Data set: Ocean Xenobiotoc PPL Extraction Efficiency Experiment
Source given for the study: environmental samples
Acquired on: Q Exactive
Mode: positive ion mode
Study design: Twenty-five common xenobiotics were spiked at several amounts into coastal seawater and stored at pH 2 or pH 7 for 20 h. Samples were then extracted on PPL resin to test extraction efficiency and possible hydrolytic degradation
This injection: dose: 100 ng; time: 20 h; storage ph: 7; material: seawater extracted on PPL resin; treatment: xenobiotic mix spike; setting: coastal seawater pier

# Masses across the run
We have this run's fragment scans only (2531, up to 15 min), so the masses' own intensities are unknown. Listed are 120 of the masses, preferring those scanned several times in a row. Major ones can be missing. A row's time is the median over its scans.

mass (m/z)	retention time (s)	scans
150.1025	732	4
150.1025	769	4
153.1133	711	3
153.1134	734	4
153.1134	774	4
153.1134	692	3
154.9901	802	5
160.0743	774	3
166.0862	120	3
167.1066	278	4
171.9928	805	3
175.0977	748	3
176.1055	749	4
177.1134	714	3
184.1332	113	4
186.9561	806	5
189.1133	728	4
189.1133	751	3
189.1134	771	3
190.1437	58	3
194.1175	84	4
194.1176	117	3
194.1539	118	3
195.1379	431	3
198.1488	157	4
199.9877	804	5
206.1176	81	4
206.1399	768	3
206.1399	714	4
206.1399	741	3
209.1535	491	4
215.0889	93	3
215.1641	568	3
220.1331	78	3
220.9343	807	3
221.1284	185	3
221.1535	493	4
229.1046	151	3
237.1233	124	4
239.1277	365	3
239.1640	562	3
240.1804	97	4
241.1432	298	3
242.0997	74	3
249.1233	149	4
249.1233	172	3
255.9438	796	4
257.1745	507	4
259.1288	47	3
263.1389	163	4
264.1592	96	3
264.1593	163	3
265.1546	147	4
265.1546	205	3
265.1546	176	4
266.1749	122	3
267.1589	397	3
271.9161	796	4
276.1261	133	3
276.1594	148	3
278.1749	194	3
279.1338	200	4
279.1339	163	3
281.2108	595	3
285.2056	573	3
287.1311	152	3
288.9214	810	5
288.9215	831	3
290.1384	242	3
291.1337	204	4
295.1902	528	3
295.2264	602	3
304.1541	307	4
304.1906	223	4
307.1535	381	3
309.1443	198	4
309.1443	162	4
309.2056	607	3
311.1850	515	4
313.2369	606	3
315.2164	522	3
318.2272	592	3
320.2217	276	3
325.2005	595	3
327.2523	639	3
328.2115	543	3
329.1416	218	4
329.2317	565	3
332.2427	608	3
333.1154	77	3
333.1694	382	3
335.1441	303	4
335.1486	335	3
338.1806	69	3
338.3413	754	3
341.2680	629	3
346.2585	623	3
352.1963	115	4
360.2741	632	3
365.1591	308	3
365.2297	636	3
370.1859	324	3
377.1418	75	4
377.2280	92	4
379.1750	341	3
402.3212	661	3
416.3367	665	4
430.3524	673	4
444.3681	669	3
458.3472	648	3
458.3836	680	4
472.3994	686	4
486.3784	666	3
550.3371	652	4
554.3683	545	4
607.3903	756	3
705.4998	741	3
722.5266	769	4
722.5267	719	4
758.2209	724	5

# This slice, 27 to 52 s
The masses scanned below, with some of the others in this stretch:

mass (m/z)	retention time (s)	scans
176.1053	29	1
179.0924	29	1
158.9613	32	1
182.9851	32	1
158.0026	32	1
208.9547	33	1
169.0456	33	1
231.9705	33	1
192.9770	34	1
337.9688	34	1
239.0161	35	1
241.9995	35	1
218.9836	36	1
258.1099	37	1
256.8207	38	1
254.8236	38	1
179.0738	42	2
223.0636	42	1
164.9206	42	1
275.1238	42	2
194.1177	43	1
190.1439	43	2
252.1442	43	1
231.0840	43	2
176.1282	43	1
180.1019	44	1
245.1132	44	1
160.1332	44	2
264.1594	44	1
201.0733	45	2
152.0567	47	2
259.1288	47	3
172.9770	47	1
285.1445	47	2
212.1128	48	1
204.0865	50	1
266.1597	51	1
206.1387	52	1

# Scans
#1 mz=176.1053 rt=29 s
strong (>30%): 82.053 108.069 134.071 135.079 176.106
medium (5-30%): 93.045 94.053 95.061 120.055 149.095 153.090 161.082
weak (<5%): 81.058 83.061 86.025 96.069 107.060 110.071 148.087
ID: Mass differences fit HCN to 149.095. By mass alone: 134.071 C7H8N3+. Formula: undetermined. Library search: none.

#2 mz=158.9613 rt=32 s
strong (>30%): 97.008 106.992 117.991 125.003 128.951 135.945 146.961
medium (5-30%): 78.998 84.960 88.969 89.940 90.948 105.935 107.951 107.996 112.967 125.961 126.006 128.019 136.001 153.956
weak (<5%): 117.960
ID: Reads as salt cluster ion.

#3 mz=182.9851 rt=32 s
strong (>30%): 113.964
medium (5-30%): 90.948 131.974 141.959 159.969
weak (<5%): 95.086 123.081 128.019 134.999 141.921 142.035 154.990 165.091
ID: Reads as inorganic or metal-containing ion. This scan alone may not settle the call.

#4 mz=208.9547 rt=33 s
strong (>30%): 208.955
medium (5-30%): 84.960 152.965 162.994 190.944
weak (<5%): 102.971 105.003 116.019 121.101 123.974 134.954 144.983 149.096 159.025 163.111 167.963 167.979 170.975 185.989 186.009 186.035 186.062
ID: Reads as inorganic or metal-containing ion.

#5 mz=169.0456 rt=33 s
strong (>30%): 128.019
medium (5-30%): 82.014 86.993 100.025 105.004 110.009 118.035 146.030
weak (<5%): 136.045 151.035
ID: Reads as magnesium adduct ion (MgC5H9N2O3+).

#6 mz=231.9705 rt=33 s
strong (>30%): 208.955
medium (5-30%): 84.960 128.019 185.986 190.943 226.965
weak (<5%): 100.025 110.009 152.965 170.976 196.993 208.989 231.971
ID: Reads as inorganic or metal-containing ion.

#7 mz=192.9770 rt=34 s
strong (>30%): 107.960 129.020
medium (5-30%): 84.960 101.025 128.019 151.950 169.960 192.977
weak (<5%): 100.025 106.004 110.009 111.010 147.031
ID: Reads as calcium adduct ion (CaC3H4N3O3Na+).

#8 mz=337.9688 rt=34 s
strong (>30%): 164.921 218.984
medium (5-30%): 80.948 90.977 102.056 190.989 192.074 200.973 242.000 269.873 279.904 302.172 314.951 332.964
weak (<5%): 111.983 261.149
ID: Reads as inorganic or metal-containing ion.

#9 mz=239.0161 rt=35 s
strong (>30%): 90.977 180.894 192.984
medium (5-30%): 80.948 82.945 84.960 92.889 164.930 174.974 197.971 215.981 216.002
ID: Reads as inorganic or metal-containing ion.

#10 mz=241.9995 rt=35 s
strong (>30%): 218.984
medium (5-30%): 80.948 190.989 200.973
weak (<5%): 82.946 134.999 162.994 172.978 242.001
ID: Reads as inorganic or metal-containing ion.

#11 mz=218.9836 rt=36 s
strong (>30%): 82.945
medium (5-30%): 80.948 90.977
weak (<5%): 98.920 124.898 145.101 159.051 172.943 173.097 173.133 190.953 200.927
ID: Reads as inorganic or metal-containing ion.

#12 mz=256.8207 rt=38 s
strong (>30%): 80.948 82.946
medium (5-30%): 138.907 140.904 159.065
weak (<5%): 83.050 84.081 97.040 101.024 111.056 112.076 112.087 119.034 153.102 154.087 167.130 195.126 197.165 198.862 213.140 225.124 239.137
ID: Reads as inorganic or metal-containing ion.

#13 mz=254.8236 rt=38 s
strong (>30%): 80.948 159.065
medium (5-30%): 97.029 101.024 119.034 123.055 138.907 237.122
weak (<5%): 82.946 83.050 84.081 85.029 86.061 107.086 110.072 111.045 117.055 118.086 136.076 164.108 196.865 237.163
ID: Reads as salt cluster ion (Cl4Na5+).

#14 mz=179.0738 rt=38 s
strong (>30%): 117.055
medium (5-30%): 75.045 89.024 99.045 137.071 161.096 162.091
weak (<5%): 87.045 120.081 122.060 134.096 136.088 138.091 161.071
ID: By mass alone: 117.055 C5H9O3+, 89.024 C3H5O3+. Formula candidates: C7H15O3S+, score 0.31. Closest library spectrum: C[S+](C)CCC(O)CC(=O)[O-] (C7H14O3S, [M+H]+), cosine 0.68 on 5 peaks; too weak to name it.

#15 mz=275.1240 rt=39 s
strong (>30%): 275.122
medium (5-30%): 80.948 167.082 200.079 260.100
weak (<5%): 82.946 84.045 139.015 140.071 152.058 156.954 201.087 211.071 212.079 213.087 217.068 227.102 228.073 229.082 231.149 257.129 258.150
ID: By mass alone: 167.082 C8H11N2O2+, 140.071 C7H10NO2+, 84.045 C4H6NO+. Formula: undetermined. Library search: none.

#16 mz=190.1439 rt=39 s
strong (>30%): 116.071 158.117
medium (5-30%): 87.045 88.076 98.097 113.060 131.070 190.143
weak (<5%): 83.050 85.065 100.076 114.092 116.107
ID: C9H20NO3+; most likely C9H19NO3 as [M+H]+. No structure assigned.
Peaks: 87.045: C4H7O2+ (loss of C5H13NO) | 88.076: C4H10NO+ (loss of C5H10O2) | 98.097: C6H12N+ (loss of C3H8O3) | 100.076: C5H10NO+ (loss of C4H10O2) | 113.060: C6H9O2+ | 116.071: C5H10NO2+ (loss of C4H10O) | 131.070: C6H11O3+ (loss of C3H9N) | 158.117: C8H16NO2+ (loss of CH4O) | 190.143: C9H20NO3+ (precursor)

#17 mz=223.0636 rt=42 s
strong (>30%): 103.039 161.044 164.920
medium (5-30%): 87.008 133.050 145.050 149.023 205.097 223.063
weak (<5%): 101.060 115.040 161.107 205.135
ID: By mass alone: 133.050 C5H9O4+, 103.039 C4H7O3+, 87.008 C3H3O3+. Formula: undetermined. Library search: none.

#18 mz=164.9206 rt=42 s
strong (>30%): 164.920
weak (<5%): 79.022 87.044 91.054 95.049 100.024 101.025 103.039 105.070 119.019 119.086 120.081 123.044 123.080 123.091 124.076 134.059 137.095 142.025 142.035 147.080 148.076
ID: Formula: undetermined. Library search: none.

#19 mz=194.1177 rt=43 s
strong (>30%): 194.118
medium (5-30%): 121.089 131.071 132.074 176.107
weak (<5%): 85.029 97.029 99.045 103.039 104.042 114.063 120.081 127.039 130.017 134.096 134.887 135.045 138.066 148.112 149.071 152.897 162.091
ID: Best ion formula, uncertain: C11H16NO2+.

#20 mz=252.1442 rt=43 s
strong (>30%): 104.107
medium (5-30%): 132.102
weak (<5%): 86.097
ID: By mass alone: 132.102 C6H14NO2+, 104.107 C5H14NO+. Often a marker: 104.107 (choline); isomers are possible. Formula candidates: C10H22NO6+, score 0.86. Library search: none.

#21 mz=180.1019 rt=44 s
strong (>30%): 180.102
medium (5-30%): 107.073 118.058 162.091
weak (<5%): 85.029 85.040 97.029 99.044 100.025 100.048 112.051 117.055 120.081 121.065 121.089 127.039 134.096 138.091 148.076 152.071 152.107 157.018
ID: C10H14NO2+; most likely C10H13NO2 as [M+H]+. No structure assigned.
Peaks: 85.029: C4H5O2+ (loss of C6H9N) | 97.029: C5H5O2+ (loss of C5H9N) | 99.044: C5H7O2+ (loss of C5H7N) | 107.073: C7H9N+• | 120.081: C8H10N+ (loss of C2H4O2) | 121.065: C8H9O+ (loss of C2H5NO) | 134.096: C9H12N+ (loss of CH2O2) | 138.091: C8H12NO+ (loss of C2H2O) | 148.076: C9H10NO+ (loss of CH4O) | 152.071: C8H10NO2+ (loss of C2H4) | 152.107: C9H14NO+ (loss of CO) | 162.091: C10H12NO+ (loss of H2O) | 180.102: C10H14NO2+ (precursor)

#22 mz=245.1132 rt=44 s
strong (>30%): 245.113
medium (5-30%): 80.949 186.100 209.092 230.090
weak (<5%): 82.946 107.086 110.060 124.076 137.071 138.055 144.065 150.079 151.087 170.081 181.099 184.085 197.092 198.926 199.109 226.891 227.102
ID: [M+H]+ of C10H16N2O5, probably Palythine, COC1=C(NCC(=O)O)CC(O)(CO)CC1=N. Likely class: Carboxylic acids and derivatives.
Possible structures for C10H16N2O5 [M+H]+ (probability): Palythine, COC1=C(NCC(=O)O)CC(O)(CO)CC1=N 76% | something else 24%
Peaks: 107.086: C8H11+ (loss of C2H6N2O5) | 137.071: C7H9N2O+ (loss of C3H8O4) | 144.065: C6H10NO3+ (loss of C4H7NO2) | 151.087: C8H11N2O+ (loss of C2H6O4) | 170.081: C8H12NO3+ (piece *C1=C(OC)C(=N)CC(O)(CO)C1) | 181.099: C9H13N2O2+ (loss of CH2O2 + H2O) | 197.092: C9H13N2O3+ (loss of CH4O2) | 199.109: C9H15N2O3+ (loss of CH2O2) | 209.092: C10H13N2O3+ (loss of 2 H2O) | 227.102: C10H15N2O4+ (loss of H2O) | 230.090: C9H14N2O5+• | 245.113: C10H17N2O5+ (precursor)

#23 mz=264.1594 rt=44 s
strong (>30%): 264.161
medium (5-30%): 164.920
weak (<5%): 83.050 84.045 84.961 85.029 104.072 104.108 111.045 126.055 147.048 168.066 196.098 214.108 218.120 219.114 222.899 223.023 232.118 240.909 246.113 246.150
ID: Best ion formula, uncertain: C15H22NO3+.

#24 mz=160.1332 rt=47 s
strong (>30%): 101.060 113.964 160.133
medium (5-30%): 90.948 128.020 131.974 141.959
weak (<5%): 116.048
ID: Best ion formula, uncertain: C8H18NO2+.

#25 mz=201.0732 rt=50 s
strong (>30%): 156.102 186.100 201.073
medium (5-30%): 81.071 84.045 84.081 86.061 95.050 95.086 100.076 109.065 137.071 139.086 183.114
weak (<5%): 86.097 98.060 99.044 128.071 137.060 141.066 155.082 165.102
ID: Best ion formula, uncertain: C7H14NaO5+. This scan alone may not settle the call.

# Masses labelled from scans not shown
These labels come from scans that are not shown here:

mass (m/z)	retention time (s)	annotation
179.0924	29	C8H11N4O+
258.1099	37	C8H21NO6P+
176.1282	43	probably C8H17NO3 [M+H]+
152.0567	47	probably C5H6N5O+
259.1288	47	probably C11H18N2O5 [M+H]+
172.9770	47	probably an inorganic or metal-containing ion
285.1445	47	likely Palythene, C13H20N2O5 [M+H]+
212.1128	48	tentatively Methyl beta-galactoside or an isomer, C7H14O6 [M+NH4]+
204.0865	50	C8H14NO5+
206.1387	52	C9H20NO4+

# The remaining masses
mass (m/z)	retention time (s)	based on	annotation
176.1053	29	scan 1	unknown
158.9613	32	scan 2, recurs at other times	probably a salt cluster ion (perhaps background, or a peak's tail)
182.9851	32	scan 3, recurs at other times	probably an inorganic or metal-containing ion (perhaps background, or a peak's tail)
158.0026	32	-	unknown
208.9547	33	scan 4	probably an inorganic or metal-containing ion
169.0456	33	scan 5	probably a magnesium adduct ion
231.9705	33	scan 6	probably an inorganic or metal-containing ion
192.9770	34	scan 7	probably a calcium adduct ion
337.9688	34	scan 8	probably an inorganic or metal-containing ion
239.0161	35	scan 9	probably an inorganic or metal-containing ion
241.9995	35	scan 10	probably an inorganic or metal-containing ion
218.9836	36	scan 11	probably an inorganic or metal-containing ion
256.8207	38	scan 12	probably an inorganic or metal-containing ion
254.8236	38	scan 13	probably a salt cluster ion
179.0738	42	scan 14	unknown
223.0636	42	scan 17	unknown
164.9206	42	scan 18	unknown
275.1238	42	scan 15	unknown
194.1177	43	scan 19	tentatively C11H16NO2+
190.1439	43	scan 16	probably C9H19NO3 [M+H]+
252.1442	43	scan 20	unknown
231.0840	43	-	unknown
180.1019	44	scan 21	probably C10H13NO2 [M+H]+
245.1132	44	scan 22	likely Palythine, C10H16N2O5 [M+H]+
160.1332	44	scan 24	tentatively C8H18NO2+
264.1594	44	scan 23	tentatively C15H22NO3+
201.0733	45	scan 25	tentatively C7H14NaO5+
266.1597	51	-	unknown